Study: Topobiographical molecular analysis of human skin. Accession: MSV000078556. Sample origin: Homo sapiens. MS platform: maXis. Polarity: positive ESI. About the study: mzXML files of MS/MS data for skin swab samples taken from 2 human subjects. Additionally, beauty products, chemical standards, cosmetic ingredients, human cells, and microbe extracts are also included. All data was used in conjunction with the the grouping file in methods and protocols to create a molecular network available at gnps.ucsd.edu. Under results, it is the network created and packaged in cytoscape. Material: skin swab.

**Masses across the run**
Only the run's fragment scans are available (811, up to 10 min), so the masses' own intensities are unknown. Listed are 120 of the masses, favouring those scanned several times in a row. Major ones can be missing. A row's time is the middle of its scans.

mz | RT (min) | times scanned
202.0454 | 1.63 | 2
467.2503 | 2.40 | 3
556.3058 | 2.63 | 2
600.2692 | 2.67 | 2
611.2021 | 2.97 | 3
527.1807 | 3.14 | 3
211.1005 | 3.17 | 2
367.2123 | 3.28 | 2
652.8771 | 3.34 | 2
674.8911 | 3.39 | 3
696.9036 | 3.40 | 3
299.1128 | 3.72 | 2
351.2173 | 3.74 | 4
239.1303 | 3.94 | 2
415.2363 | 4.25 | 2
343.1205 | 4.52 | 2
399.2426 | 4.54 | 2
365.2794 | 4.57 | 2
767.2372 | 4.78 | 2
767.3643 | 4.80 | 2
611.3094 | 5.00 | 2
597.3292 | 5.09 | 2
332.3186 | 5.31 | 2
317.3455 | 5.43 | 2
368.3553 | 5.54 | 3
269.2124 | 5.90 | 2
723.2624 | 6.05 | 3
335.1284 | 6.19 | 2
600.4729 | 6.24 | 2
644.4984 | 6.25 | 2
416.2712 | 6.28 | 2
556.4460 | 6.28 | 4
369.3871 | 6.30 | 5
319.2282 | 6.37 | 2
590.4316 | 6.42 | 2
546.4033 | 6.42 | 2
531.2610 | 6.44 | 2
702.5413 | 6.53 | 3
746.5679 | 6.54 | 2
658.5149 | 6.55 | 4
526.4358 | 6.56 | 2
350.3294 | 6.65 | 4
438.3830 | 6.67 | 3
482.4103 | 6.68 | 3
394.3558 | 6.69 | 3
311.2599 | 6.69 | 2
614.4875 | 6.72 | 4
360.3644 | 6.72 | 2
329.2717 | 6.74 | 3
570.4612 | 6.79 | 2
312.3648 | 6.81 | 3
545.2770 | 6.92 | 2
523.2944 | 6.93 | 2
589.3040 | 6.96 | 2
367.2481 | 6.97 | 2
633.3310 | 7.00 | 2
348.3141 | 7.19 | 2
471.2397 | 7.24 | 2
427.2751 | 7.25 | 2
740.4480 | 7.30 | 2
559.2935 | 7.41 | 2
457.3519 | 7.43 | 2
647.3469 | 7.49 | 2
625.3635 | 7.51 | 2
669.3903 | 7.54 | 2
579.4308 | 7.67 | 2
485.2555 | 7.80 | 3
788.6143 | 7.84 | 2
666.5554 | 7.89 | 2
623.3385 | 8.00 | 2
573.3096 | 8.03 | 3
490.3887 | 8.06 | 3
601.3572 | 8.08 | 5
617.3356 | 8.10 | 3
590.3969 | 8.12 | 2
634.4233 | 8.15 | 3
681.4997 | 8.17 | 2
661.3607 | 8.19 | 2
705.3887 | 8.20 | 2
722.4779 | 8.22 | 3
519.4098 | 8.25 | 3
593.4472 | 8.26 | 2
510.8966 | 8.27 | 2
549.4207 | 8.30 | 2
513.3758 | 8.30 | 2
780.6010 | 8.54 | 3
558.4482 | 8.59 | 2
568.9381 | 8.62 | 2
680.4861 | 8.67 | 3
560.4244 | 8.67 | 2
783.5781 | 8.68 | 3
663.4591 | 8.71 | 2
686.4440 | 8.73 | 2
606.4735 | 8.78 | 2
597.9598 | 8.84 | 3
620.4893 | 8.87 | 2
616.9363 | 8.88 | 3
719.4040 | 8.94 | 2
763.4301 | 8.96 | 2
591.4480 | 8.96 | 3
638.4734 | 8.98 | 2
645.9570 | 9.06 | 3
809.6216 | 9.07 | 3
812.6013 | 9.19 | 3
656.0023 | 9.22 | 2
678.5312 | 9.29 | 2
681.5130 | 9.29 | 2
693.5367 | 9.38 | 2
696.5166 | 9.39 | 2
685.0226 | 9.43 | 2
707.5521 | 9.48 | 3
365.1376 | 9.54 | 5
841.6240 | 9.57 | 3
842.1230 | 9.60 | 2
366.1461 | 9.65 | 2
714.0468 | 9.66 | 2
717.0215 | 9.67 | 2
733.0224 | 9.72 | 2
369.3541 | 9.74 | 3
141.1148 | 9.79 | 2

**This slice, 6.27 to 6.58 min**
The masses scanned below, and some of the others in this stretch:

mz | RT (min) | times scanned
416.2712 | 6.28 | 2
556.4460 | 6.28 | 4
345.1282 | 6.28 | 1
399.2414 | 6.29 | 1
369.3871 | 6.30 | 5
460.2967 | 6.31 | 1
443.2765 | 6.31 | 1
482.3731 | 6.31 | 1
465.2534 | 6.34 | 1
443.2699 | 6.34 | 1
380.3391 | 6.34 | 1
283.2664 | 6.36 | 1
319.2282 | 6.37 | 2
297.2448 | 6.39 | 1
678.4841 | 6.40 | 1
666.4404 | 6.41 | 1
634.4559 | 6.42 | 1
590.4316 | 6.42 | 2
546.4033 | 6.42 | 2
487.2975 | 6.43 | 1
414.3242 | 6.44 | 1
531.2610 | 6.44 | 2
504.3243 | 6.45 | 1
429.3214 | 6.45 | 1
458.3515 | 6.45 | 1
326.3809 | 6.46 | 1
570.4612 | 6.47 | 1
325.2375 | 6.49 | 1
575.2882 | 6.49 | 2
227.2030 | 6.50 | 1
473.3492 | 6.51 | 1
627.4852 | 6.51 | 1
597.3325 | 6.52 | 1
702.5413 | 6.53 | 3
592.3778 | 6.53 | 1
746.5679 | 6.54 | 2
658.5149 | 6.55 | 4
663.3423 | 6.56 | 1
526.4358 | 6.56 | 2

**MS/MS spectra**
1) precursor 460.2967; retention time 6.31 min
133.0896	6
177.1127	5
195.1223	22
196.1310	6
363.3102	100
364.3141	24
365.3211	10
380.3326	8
Tentatively CCCCCCCCCCCCOCCOCCOCCOCCOS(=O)(=O)O or a related isomer (C20H42O8S, [M+NH4]+). Class: Organic sulfuric acids and derivatives.
Annotated peaks: 363.3102 = C20H43O5+ (loss of H3NO3S); 196.1310 = C11H18NO2+; 195.1223 = C8H19O5+; 177.1127 = C8H17O4+

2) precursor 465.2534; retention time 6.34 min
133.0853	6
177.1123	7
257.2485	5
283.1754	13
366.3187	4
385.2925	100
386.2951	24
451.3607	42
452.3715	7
Appears at about the same time as scan 1, and together they fit one molecule, C20H42O8S, as [M+NH4]+ there and [M+Na]+ here. Tentatively CCCCCCCCCCCCOCCOCCOCCOCCOS(=O)(=O)O or a related isomer (C20H42O8S, [M+Na]+). A better scan would help confirm this.
Annotated peaks: 385.2925 = C20H42NaO5+ (loss of SO3); 283.1754 = C12H27O7+ (loss of C8H15NaOS); 257.2485 = C16H33O2+; 177.1123 = C8H17O4+; 133.0853 = C6H13O3+

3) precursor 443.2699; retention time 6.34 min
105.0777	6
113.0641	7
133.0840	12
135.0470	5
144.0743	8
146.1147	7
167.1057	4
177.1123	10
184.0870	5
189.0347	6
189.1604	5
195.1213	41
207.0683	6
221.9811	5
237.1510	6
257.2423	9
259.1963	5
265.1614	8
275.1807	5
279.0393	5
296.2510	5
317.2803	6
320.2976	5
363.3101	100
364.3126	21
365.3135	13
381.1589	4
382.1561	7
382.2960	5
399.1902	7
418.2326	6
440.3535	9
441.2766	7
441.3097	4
Appears at about the same time as scan 1, and the two masses fit one molecule, C20H42O8S, as [M+NH4]+ there and [M+H]+ here. The ion is then C20H43O8S+.
Annotated peaks: 363.3101 = C20H43O5+ (loss of SO3); 275.1807 = C14H27O5+; 265.1614 = C12H25O6+ (loss of C8H18O2S); 237.1510 = C11H25O3S+; 207.0683 = C8H15O4S+; 177.1123 = C8H17O4+; 167.1057 = C10H15O2+; 135.0470 = C5H11O2S+; 133.0840 = C6H13O3+
Ranked candidates for C20H42O8S [M+H]+: CCCCCCCCCCCCOCCOCCOCCOCCOS(=O)(=O)O: 0.36; not listed: 0.64

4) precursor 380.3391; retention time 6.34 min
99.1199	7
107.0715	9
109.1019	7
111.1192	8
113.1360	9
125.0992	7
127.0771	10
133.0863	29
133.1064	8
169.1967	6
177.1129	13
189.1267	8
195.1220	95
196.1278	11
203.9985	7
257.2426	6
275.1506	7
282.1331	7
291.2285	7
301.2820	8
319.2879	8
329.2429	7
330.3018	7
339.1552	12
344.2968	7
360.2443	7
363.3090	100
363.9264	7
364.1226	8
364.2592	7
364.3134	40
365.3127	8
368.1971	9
Tentatively 3,6,9,12-Tetraoxatetracosan-1-ol, CCCCCCCCCCCCOCCOCCOCCOCCO or a related isomer (C20H42O5, [M+NH4]+). Class: Organooxygen compounds.
Annotated peaks: 363.3090 = C20H43O5+ (loss of NH3); 330.3018 = C19H40NO3+; 195.1220 = C8H19O5+ (loss of C12H27N); 109.1019 = C8H13+

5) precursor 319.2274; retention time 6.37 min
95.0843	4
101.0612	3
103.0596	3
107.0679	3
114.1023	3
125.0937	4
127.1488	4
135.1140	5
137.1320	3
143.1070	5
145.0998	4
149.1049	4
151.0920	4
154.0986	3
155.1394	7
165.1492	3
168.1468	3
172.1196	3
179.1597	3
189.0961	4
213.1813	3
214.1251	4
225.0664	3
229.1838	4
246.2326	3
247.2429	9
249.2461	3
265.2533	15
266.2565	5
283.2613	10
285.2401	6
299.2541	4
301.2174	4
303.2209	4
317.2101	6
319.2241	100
Ion formula probably C20H31O3+.

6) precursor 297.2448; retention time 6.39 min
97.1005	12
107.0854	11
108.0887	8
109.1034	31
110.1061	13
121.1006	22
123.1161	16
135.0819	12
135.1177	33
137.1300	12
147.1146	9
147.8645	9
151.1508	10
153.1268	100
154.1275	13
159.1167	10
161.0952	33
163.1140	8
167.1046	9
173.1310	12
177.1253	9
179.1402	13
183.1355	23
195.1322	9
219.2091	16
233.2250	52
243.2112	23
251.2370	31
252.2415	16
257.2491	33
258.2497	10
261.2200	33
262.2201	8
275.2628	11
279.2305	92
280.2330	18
C18H33O3+; most likely C18H32O3 as [M+H]+. No structure assigned.
Annotated peaks: 279.2305 = C18H31O2+ (loss of H2O); 261.2200 = C18H29O+ (loss of 2 H2O); 251.2370 = C17H31O+ (loss of CH2O2); 243.2112 = C18H27+ (loss of 3 H2O); 233.2250 = C17H29+ (loss of CH2O2 + H2O); 219.2091 = C16H27+ (loss of C2H6O3); 183.1355 = C11H19O2+ (loss of C7H14O); 179.1402 = C12H19O+ (loss of C6H14O2); 167.1046 = C10H15O2+ (loss of C8H18O); 161.0952 = C11H13O+; 159.1167 = C12H15+; 153.1268 = C10H17O+ (loss of C8H16O2); 147.1146 = C11H15+; 137.1300 = C10H17+ (loss of C8H16O3); 135.1177 = C10H15+ (loss of C8H18O3); 123.1161 = C9H15+ (loss of C9H18O3); 121.1006 = C9H13+ (loss of C9H20O3); 107.0854 = C8H11+ (loss of C10H22O3); 97.1005 = C7H13+

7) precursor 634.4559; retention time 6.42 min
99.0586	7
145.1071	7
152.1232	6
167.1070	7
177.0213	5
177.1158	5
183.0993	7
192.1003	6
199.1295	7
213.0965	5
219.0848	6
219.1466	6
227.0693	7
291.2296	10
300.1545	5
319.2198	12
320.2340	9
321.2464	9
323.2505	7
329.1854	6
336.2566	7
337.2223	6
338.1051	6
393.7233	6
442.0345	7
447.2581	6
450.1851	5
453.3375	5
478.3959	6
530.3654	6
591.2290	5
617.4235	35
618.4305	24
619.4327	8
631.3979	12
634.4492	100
Ion formula probably C33H64NO10+. A better scan would help confirm this.
Annotated peaks: 634.4492 = C33H64NO10+ precursor; 617.4235 = C33H61O10+ (loss of NH3); 530.3654 = C28H52NO8+ (loss of C5H12O2); 453.3375 = C23H49O8+ (loss of C10H15NO2); 447.2581 = C22H39O9+ (loss of C11H25NO); 338.1051 = C12H20NO10+; 337.2223 = C16H33O7+; 329.1854 = C24H25O+; 320.2340 = C23H30N+; 291.2296 = C19H31O2+; 227.0693 = C14H11O3+; 219.0848 = C9H15O6+; 213.0965 = C7H17O7+; 199.1295 = C11H19O3+; 192.1003 = C11H14NO2+; 183.0993 = C10H15O3+; 167.1070 = C10H15O2+

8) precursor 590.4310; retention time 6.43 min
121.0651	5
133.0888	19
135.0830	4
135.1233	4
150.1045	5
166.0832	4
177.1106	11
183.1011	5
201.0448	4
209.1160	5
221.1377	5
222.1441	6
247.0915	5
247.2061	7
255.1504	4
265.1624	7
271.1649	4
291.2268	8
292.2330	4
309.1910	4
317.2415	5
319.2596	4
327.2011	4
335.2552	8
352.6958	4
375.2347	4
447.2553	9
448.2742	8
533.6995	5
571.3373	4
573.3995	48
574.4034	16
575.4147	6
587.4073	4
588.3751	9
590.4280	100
Ion formula C31H60NO9+; adduct and structure open. A better scan would help confirm this.
Annotated peaks: 590.4280 = C31H60NO9+ precursor; 573.3995 = C31H57O9+ (loss of NH3); 447.2553 = C22H39O9+ (loss of C9H21N); 375.2347 = C19H35O7+; 327.2011 = C14H31O8+; 319.2596 = C21H35O2+; 309.1910 = C14H29O7+; 291.2268 = C19H31O2+; 271.1649 = C18H23O2+; 265.1624 = C12H25O6+; 247.2061 = C17H27O+; 209.1160 = C12H17O3+; 183.1011 = C10H15O3+; 121.0651 = C8H9O+

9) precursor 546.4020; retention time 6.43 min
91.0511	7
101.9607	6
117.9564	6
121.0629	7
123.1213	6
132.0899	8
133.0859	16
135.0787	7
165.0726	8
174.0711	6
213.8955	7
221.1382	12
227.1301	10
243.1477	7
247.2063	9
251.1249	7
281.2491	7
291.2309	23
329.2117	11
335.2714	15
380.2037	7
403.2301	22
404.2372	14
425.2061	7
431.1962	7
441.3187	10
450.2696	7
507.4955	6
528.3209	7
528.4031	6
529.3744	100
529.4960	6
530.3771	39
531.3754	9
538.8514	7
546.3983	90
C29H56NO8+; most likely C29H52O8 as [M+NH4]+. No structure assigned. A better scan would help confirm this.
Annotated peaks: 546.3983 = C29H56NO8+ precursor; 529.3744 = C29H53O8+ (loss of NH3); 441.3187 = C25H45O6+ (loss of C4H11NO2); 403.2301 = C20H35O8+ (loss of C9H21N); 291.2309 = C19H31O2+; 281.2491 = C18H33O2+; 251.1249 = C14H19O4+; 247.2063 = C17H27O+; 135.0787 = C9H11O+; 121.0629 = C8H9O+
Ranked candidates for C29H52O8 [M+NH4]+: CCCCCCC(C)(C)c1ccc(OCCOCCOCCOCCOCCOCCOCCO)cc1: 0.06; CCCCCCCCCc1ccc(OCCOCCOCCOCCOCCOCCOCCO)cc1: 0.04; not listed: 0.90

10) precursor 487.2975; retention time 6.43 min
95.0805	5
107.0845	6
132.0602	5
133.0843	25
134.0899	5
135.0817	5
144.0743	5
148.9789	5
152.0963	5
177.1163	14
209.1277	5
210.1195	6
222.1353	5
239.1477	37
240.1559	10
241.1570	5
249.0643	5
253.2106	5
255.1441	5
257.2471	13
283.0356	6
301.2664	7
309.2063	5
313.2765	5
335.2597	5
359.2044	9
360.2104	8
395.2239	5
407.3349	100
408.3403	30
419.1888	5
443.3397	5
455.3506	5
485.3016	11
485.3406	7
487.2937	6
Tentatively C12-alkyl-5-ethoxy-sulfate, CCCCCCCCCCCCOCCOCCOCCOCCOCCOS(=O)(=O)O or a related isomer (C22H46O9S, [M+H]+). A better scan would help confirm this.
Annotated peaks: 487.2937 = C22H47O9S+ precursor; 407.3349 = C22H47O6+ (loss of SO3); 395.2239 = C18H35O9+; 309.2063 = C15H33O4S+ (loss of C7H14O5); 257.2471 = C16H33O2+; 255.1441 = C10H23O7+; 241.1570 = C17H21O+; 135.0817 = C6H15OS+; 133.0843 = C6H13O3+; 107.0845 = C8H11+

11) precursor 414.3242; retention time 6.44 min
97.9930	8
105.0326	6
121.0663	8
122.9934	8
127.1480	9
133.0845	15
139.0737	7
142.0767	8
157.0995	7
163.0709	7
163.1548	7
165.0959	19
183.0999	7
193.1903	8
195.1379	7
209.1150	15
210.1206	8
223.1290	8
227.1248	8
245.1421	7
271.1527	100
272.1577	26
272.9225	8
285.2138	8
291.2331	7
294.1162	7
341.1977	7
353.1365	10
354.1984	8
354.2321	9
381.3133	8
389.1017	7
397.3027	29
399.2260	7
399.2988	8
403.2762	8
C23H44NO5+; most likely C23H40O5 as [M+NH4]+. No structure assigned. A better scan would help confirm this.
Annotated peaks: 271.1527 = C14H23O5+ (loss of C9H21N); 227.1248 = C12H19O4+ (loss of C11H25NO); 223.1290 = C13H19O3+; 209.1150 = C12H17O3+; 195.1379 = C12H19O2+; 183.0999 = C10H15O3+; 157.0995 = C12H13+; 139.0737 = C8H11O2+; 127.1480 = C9H19+; 105.0326 = C7H5O+
Ranked candidates for C23H40O5 [M+NH4]+: CCCCCCC(C)(C)c1ccc(OCCOCCOCCOCCO)cc1: 0.35; nonoxynol 4, CCCCCCCCCc1ccc(OCCOCCOCCOCCO)cc1: 0.08; not listed: 0.57

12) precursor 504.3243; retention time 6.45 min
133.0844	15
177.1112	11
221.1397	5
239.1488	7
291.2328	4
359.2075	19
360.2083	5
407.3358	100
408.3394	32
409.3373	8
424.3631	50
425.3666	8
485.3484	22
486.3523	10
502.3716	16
Appears at about the same time as scan 10, and together they fit one molecule, C22H46O9S, as [M+H]+ there and [M+NH4]+ here. The ion is then C22H50NO9S+.

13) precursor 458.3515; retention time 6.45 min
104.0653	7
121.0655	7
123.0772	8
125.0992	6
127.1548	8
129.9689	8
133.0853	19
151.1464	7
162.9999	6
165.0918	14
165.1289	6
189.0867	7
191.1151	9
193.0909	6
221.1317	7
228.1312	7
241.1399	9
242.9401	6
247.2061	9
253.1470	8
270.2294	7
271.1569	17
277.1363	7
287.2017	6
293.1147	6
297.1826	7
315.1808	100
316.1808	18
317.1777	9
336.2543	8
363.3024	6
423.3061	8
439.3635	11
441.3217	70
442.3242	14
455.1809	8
C25H48NO6+; most likely C25H44O6 as [M+NH4]+. No structure assigned. A better scan would help confirm this.
Annotated peaks: 441.3217 = C25H45O6+ (loss of NH3); 423.3061 = C25H43O5+ (loss of H2O + NH3); 315.1808 = C16H27O6+ (loss of C9H21N); 247.2061 = C17H27O+; 241.1399 = C13H21O4+; 221.1317 = C17H17+; 165.0918 = C10H13O2+; 151.1464 = C11H19+; 121.0655 = C8H9O+
Ranked candidates for C25H44O6 [M+NH4]+: CCCCCCC(C)(C)c1ccc(OCCOCCOCCOCCOCCO)cc1: 0.34; CCCCCCCCCc1ccc(OCCOCCOCCOCCOCCO)cc1: 0.04; CCCCCC(C)(CC)c1ccc(OCCOCCOCCOCCOCCO)cc1: 0.03; not listed: 0.59

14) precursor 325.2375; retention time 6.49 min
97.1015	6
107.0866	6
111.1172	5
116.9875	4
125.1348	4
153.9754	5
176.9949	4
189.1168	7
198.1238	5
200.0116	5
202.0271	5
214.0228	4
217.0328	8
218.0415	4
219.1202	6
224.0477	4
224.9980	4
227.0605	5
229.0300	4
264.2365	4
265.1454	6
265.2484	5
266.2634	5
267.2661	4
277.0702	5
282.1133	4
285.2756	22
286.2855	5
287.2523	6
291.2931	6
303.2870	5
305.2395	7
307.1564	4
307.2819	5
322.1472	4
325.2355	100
Ion formula probably C17H34NaO4+. This ion alone may not settle the call.

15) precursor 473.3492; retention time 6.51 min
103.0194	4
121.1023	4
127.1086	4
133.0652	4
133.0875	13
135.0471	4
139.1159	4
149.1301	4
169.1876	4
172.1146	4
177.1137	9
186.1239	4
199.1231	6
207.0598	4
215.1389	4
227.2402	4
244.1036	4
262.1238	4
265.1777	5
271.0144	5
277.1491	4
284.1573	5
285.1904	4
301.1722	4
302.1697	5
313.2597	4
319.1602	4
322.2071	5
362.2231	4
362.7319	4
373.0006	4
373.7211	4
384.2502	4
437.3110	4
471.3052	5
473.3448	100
Ion formula probably C26H49O7+. A better scan would help confirm this.

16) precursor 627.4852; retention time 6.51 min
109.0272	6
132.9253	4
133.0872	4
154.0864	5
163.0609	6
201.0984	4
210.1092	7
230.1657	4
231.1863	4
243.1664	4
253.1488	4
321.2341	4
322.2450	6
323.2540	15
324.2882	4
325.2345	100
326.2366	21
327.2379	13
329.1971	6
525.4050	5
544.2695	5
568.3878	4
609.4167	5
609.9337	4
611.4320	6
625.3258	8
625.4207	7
Ion formula probably C34H68NaO8+. A better scan would help confirm this.
Annotated peaks: 525.4050 = C29H58NaO6+ (loss of C5H10O2); 329.1971 = C17H29O6+; 163.0609 = C6H11O5+

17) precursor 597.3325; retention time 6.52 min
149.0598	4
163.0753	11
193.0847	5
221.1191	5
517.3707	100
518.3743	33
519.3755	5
Ion formula probably C26H54NaO11S+. A better scan would help confirm this.
Annotated peaks: 517.3707 = C26H54NaO8+ (loss of SO3); 221.1191 = C10H21O3S+; 163.0753 = C10H11O2+; 149.0598 = C9H9O2+
Ranked candidates for C26H54O11S [M+Na]+: CCCCCCCCCCCCOCCOCCOCCOCCOCCOCCOCCOS(=O)(=O)O: 0.31; not listed: 0.69

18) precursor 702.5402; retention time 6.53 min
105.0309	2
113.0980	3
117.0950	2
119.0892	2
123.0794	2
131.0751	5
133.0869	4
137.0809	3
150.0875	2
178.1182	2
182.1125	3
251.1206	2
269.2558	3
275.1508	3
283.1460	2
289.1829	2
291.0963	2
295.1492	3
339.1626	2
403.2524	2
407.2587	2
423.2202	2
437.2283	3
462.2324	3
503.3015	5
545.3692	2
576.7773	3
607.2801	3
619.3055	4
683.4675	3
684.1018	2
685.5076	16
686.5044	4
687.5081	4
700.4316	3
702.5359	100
Ion formula probably C35H76NO12+. A better scan would help confirm this.

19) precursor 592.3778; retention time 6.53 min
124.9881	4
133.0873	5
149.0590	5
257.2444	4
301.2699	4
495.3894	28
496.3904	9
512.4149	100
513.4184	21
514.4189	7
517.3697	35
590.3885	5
Ion formula probably C26H58NO11S+. A better scan would help confirm this.

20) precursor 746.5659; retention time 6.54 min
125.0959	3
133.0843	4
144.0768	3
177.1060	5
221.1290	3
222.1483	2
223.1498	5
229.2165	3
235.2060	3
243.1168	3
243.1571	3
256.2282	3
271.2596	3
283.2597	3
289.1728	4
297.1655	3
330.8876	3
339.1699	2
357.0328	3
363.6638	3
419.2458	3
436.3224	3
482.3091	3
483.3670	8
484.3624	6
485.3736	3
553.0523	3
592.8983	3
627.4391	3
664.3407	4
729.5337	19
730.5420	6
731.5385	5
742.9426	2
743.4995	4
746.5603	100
Ion formula probably C37H80NO13+. A better scan would help confirm this.

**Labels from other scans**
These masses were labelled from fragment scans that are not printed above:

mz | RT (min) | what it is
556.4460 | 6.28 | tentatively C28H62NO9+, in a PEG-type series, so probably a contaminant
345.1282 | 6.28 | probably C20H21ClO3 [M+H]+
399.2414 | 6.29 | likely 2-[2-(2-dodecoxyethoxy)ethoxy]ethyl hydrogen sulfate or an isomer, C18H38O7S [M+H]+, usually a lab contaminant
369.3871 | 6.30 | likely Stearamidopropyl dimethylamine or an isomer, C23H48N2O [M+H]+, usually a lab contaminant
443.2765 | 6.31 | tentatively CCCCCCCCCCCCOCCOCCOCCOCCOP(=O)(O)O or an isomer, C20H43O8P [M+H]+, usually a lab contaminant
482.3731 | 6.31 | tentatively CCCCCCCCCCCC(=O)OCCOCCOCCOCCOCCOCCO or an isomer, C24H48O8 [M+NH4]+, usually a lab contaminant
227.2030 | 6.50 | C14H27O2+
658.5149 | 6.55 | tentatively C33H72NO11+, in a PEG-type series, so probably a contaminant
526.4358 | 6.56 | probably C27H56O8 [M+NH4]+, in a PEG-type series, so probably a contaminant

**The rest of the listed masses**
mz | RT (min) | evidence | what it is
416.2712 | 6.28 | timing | probably [M+NH4]+ of the molecule that gives 399.2414 (C18H38O7S), usually a lab contaminant
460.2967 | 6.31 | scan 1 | tentatively CCCCCCCCCCCCOCCOCCOCCOCCOS(=O)(=O)O or an isomer, C20H42O8S [M+NH4]+, usually a lab contaminant
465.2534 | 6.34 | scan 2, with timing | probably [M+Na]+ of the molecule that gives 460.2967 (tentatively CCCCCCCCCCCCOCCOCCOCCOCCOS(=O)(=O)O or an isomer), usually a lab contaminant
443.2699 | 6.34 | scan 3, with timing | probably [M+H]+ of the molecule that gives 460.2967 (tentatively CCCCCCCCCCCCOCCOCCOCCOCCOS(=O)(=O)O or an isomer), usually a lab contaminant
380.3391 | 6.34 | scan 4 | tentatively 3,6,9,12-Tetraoxatetracosan-1-ol or an isomer, C20H42O5 [M+NH4]+, usually a lab contaminant
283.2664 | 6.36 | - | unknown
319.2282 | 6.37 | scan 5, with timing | tentatively C20H31O3+, though it may just be [M+Na]+ of the molecule that gives 297.2448 (C18H32O3)
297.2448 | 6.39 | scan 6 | probably C18H32O3 [M+H]+
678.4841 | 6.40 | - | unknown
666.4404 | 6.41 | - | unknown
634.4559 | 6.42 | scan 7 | tentatively C33H64NO10+
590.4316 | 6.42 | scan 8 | probably C31H60NO9+
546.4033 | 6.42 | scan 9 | probably C29H52O8 [M+NH4]+
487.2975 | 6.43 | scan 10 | tentatively C12-alkyl-5-ethoxy-sulfate or an isomer, C22H46O9S [M+H]+, usually a lab contaminant
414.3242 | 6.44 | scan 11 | probably C23H40O5 [M+NH4]+
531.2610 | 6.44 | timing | probably [M+2Na-H]+ of the molecule that gives 487.2975 (tentatively C12-alkyl-5-ethoxy-sulfate or an isomer), usually a lab contaminant
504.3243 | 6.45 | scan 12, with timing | probably [M+NH4]+ of the molecule that gives 487.2975 (tentatively C12-alkyl-5-ethoxy-sulfate or an isomer), usually a lab contaminant
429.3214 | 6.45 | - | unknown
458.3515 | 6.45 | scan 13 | probably C25H44O6 [M+NH4]+
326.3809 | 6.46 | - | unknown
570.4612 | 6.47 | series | likely a PEG-type polymer or detergent, in a series with steps of C2H4O
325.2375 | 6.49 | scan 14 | tentatively C17H34NaO4+
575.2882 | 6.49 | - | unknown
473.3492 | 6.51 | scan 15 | tentatively C26H49O7+
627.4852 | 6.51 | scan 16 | tentatively C34H68NaO8+
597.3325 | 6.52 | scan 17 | tentatively C26H54NaO11S+
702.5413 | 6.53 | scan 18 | tentatively C35H76NO12+, in a PEG-type series, so probably a contaminant
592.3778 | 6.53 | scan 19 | tentatively C26H58NO11S+
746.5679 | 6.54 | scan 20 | tentatively C37H80NO13+, in a PEG-type series, so probably a contaminant
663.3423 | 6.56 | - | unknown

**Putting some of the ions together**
- At 6.29 min, 2 masses probably come from one molecule, likely 2-[2-(2-dodecoxyethoxy)ethoxy]ethyl hydrogen sulfate or an isomer (C18H38O7S), usually a lab contaminant: 399.2414 [M+H]+ and 416.2712 [M+NH4]+.
- At 6.31 min, 3 masses probably come from one molecule, tentatively CCCCCCCCCCCCOCCOCCOCCOCCOS(=O)(=O)O or an isomer (C20H42O8S), usually a lab contaminant: 460.2967 [M+NH4]+, 443.2699 [M+H]+ and 465.2534 [M+Na]+.
- At 6.43 min, 3 masses probably come from one molecule, tentatively C12-alkyl-5-ethoxy-sulfate or an isomer (C22H46O9S), usually a lab contaminant: 487.2975 [M+H]+, 504.3243 [M+NH4]+ and 531.2610 [M+2Na-H]+.